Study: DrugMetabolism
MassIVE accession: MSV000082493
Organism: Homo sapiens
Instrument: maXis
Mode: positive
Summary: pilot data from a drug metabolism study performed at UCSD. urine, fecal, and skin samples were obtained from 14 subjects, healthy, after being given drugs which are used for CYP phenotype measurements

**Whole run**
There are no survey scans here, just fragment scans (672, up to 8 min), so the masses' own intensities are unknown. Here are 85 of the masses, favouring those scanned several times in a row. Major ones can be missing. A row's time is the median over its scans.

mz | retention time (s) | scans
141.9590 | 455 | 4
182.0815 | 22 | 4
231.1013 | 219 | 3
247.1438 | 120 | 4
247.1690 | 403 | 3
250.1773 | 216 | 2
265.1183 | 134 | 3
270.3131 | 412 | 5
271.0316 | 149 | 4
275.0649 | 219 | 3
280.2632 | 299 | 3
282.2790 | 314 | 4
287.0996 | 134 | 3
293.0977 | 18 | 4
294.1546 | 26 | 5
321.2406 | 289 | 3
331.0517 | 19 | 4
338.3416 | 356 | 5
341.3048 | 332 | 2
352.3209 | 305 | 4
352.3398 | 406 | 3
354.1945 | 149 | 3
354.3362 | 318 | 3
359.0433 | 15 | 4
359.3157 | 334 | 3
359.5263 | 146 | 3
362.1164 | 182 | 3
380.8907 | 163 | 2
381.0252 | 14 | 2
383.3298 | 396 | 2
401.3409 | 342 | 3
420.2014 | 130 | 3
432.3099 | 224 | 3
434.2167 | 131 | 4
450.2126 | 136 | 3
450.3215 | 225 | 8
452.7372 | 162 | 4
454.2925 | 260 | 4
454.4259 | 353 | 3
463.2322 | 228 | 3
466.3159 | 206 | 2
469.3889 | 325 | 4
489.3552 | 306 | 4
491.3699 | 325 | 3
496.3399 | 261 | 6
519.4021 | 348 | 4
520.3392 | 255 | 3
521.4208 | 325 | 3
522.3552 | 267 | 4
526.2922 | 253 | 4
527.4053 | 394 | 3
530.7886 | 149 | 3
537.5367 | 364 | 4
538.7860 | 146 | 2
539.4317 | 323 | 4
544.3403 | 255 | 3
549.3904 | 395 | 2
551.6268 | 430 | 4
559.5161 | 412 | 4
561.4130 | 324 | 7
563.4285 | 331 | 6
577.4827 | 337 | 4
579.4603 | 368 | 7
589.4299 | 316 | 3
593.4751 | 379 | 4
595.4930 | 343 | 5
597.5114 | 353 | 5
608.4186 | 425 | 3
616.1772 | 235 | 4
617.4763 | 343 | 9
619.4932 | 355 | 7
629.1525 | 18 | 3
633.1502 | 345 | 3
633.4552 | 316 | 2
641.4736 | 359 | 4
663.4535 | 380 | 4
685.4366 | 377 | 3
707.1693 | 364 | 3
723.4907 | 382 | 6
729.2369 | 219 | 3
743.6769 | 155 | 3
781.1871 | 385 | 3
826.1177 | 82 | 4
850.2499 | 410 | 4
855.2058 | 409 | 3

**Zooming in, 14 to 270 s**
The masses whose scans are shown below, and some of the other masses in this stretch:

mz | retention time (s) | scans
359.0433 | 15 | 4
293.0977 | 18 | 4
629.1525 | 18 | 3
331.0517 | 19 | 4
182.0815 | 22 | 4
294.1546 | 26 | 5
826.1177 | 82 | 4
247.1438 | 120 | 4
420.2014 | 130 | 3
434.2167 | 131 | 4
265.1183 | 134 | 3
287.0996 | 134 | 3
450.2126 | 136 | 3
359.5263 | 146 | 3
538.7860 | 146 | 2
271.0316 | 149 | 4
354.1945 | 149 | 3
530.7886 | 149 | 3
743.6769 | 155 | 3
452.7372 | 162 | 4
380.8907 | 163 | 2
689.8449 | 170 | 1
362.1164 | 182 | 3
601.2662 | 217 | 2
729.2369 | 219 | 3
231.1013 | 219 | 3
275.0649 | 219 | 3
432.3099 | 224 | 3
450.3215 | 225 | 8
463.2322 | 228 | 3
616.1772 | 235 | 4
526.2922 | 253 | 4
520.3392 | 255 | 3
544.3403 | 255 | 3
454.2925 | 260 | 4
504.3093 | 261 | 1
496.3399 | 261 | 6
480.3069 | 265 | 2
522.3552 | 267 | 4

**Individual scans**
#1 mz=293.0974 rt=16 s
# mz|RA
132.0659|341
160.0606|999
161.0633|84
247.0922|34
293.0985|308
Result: [M+H]+, C10H16N2O8, O=C(O)CN(CCN(CC(=O)O)CC(=O)O)CC(=O)O, EDTA [level 2].
Peak assignments:
  132.0659 C5H10NO3+
  160.0606 C6H10NO4+ (*CCN(CC(=O)O)CC(=O)O)
  247.0922 C9H15N2O6+ loss of CH2O2
  293.0985 precursor

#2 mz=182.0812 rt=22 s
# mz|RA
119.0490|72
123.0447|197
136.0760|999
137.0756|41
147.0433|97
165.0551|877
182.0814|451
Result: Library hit: Tyrosine; C9H11NO3; [M+H]+; NC(Cc1ccc(O)cc1)C(=O)O.
Peak assignments:
  119.0490 C8H7O+ loss of CH5NO2
  123.0447 C7H7O2+ loss of C2H5NO
  136.0760 C8H10NO+ loss of CH2O2
  165.0551 C9H9O3+ loss of NH3
  182.0814 precursor

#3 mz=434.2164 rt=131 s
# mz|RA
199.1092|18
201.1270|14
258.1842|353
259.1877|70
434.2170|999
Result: Composition C23H32NO7+; not identified further. Likely class: Morphinans.

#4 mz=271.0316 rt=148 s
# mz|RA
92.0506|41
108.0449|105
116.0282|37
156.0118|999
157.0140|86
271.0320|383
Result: [M+H]+ of sulfamethizole (C9H10N4O2S2); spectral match. Cc1nnc(NS(=O)(=O)c2ccc(N)cc2)s1.
Peak assignments:
  92.0506 C6H6N+ (*c1ccc(N)cc1)
  108.0449 C6H6NO+
  116.0282 C3H6N3S+
  156.0118 C6H6NO2S+ (*S(=O)(=O)c1ccc(N)cc1)
  271.0320 precursor

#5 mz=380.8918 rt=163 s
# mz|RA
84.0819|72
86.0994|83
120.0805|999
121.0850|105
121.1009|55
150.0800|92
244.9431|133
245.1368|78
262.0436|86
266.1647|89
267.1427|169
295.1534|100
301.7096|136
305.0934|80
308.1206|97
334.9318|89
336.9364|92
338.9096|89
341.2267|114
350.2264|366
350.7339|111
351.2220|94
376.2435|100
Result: Fragments with one fitting formula: 121.1009 C9H13+, 120.0805 C8H10N+. No confident formula. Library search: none.

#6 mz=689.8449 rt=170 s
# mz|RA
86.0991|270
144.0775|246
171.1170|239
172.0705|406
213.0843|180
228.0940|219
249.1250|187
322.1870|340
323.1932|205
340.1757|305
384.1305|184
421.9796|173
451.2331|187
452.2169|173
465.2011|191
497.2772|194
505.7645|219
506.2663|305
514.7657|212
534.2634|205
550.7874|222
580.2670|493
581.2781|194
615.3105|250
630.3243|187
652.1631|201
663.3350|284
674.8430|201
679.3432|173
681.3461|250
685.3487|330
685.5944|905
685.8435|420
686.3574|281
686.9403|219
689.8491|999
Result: Fragments with one fitting formula: 171.1170 C13H15+, 144.0775 C5H10N3O2+. No confident formula. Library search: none.

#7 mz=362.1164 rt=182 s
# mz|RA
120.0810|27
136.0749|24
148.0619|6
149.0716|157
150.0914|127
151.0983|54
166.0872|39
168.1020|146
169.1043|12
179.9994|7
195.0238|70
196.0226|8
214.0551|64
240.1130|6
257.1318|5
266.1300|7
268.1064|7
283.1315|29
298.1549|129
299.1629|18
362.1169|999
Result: C17H19N3O4S, [M+H]+: Omeprazole sulfone or an isomer (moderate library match). COc1ccc2[nH]c(S(=O)(=O)Cc3ncc(C)c(OC)c3C)nc2c1.
Peak assignments:
  120.0810 C8H10N+
  149.0716 C8H9N2O+
  150.0914 C9H12NO+
  166.0872 C9H12NO2+
  168.1020 C9H14NO2+
  283.1315 C16H17N3O2+•
  298.1549 C17H20N3O2+ loss of O2S
  362.1169 precursor

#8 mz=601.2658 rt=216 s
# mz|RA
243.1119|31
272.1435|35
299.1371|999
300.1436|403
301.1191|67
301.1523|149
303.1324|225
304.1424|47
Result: Composition C33H37N4O7+; not identified further. Likely class: Tetrapyrroles and derivatives.
Peak assignments:
  300.1436 C12H20N4O5+•
  301.1191 C16H17N2O4+
  301.1523 C12H21N4O5+
  303.1324 C13H21NO7+•

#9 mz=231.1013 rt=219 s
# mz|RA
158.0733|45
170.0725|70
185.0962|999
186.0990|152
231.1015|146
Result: C14H15O3+; most likely C14H14O3 as [M+H]+. No structure assigned. Likely class: Naphthalenes.
Peak assignments:
  185.0962 C13H13O+ loss of CH2O2
  231.1015 precursor

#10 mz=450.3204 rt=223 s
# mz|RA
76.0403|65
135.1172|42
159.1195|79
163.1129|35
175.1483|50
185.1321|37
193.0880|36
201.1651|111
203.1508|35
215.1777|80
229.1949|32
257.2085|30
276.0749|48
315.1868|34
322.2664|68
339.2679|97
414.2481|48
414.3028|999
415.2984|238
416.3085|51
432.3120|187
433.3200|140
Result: Glycoursodeoxycholic acid, CC(CCC(=O)NCC(=O)O)C1CCC2C3C(O)CC4CC(O)CCC4(C)C3CCC12C or a close isomer (C26H43NO5, [M+H]+). Likely class: Steroids and steroid derivatives.
Peak assignments:
  76.0403 C2H6NO2+
  135.1172 C10H15+
  175.1483 C13H19+
  201.1651 C15H21+
  414.3028 C26H40NO3+ loss of 2 H2O
  432.3120 C26H42NO4+ loss of H2O
  433.3200 C26H43NO4+•

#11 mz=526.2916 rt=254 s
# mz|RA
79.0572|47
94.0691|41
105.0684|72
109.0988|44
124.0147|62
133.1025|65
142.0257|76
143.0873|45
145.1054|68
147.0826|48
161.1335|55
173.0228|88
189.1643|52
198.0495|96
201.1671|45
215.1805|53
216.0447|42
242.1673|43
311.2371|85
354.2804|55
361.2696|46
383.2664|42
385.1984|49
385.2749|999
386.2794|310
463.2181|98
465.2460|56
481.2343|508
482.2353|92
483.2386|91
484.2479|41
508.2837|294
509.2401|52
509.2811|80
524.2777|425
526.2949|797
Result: lysophosphatidylethanolamine; LPE 22:6; C27H44NO7P; [M+H]+.
Peak assignments:
  133.1025 C10H13+
  161.1335 C12H17+
  189.1643 C14H21+
  215.1805 C16H23+
  311.2371 C22H31O+
  354.2804 C24H36NO+
  385.2749 C25H37O3+
  484.2479 C24H39NO7P+ loss of C3H6
  508.2837 C27H43NO6P+ loss of H2O
  526.2949 precursor

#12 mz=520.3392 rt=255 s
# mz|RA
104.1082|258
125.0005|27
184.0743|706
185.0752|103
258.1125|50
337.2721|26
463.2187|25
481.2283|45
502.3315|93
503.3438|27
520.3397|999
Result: Level 3: LPC 18:2 | C26H50NO7P | [M+H]+.
Peak assignments:
  104.1082 C5H14NO+
  184.0743 C5H15NO4P+
  258.1125 C15H16NO3+
  502.3315 C26H49NO6P+ loss of H2O
  520.3397 precursor

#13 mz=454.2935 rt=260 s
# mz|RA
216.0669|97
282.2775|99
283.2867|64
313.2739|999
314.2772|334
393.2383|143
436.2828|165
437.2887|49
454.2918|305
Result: lysophosphatidylethanolamine; LPE 16:0; C21H44NO7P; [M+H]+. Branching and the place of the chain on the backbone are not determined.
Peak assignments:
  313.2739 C19H37O3+
  436.2828 C21H43NO6P+ loss of H2O
  454.2918 precursor

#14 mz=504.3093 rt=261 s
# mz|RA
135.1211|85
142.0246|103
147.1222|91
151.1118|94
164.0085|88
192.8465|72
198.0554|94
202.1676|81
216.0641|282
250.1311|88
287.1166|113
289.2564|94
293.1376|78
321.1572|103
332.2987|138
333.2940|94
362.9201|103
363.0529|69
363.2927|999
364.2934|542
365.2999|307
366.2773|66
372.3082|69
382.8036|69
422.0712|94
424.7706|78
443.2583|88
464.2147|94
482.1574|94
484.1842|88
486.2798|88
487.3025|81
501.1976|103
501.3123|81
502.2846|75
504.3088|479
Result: [M+H]+ of LPE 20:3, C25H46NO7P (rule-based lipid annotation). Double-bond position and branching are not determined.
Peak assignments:
  151.1118 C10H15O+
  198.0554 C12H8NO2+
  216.0641 C5H15NO6P+
  366.2773 C18H41NO4P+
  443.2583 C23H40O6P+ loss of C2H7NO
  504.3088 precursor

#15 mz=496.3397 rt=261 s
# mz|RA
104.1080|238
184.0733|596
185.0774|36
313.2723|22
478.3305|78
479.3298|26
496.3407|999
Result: Lipid: LPC 16:0 (C24H50NO7P, [M+H]+).
Peak assignments:
  104.1080 C5H14NO+
  184.0733 C5H15NO4P+
  478.3305 C24H49NO6P+ loss of H2O
  496.3407 precursor

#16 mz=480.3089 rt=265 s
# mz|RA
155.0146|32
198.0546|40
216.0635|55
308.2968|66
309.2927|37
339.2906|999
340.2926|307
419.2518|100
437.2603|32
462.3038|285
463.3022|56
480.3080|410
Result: [M+H]+ of LPE 18:1, C23H46NO7P (rule-based lipid annotation).
Peak assignments:
  216.0635 C5H15NO6P+
  308.2968 C20H38NO+
  339.2906 C21H39O3+
  480.3080 precursor

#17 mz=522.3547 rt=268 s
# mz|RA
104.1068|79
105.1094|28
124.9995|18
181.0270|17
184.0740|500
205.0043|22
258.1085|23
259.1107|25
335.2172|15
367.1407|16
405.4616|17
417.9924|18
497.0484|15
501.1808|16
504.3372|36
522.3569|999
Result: Lipid: LPC 18:1 (C26H52NO7P, [M+H]+). Double-bond position and branching are not determined.
Peak assignments:
  104.1068 C5H14NO+
  184.0740 C5H15NO4P+
  259.1107 C12H20O4P+
  522.3569 precursor

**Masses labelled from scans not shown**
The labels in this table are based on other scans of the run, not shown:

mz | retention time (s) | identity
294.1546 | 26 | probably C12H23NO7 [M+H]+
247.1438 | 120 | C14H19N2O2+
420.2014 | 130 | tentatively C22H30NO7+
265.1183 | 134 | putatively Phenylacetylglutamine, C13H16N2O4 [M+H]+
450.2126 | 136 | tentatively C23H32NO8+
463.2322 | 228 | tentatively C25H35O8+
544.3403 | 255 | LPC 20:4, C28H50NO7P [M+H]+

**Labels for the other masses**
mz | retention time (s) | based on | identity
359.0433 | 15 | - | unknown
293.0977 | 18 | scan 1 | putatively EDTA, C10H16N2O8 [M+H]+, usually a lab contaminant
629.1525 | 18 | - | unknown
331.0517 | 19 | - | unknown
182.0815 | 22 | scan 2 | putatively Tyrosine, C9H11NO3 [M+H]+
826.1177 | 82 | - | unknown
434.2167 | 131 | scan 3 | C23H32NO7+
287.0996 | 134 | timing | probably [M+Na]+ of the molecule that gives 265.1183 (putatively Phenylacetylglutamine)
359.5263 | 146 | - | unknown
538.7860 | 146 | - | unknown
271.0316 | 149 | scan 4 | putatively sulfamethizole, C9H10N4O2S2 [M+H]+, often an added standard
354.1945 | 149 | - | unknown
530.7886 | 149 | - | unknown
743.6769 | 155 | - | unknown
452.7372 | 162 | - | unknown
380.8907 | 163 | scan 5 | unknown
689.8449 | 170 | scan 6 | unknown
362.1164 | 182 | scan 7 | tentatively Omeprazole sulfone or an isomer, C17H19N3O4S [M+H]+
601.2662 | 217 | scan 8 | C33H37N4O7+
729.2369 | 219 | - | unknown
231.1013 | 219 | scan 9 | probably C14H14O3 [M+H]+
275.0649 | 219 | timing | probably [M+2Na-H]+ of the molecule that gives 231.1013 (C14H14O3)
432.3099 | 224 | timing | probably [M+H-H2O]+ of the molecule that gives 450.3215 (Glycoursodeoxycholic acid or an isomer)
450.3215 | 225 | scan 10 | Glycoursodeoxycholic acid or an isomer, C26H43NO5 [M+H]+
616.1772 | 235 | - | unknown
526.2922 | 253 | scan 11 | LPE 22:6, C27H44NO7P [M+H]+
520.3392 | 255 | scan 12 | LPC 18:2, C26H50NO7P [M+H]+
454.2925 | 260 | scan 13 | LPE 16:0, C21H44NO7P [M+H]+
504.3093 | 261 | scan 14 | LPE 20:3, C25H46NO7P [M+H]+
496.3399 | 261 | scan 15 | LPC 16:0, C24H50NO7P [M+H]+
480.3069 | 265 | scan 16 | LPE 18:1, C23H46NO7P [M+H]+
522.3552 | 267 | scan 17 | LPC 18:1, C26H52NO7P [M+H]+

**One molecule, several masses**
- At 134 s, 2 masses probably come from one molecule, putatively Phenylacetylglutamine (C13H16N2O4): 265.1183 [M+H]+ and 287.0996 [M+Na]+.
- At 219 s, 2 masses probably come from one molecule, C14H14O3: 231.1013 [M+H]+ and 275.0649 [M+2Na-H]+.
- At 225 s, 2 masses probably come from one molecule, Glycoursodeoxycholic acid or an isomer (C26H43NO5): 450.3215 [M+H]+ and 432.3099 [M+H-H2O]+.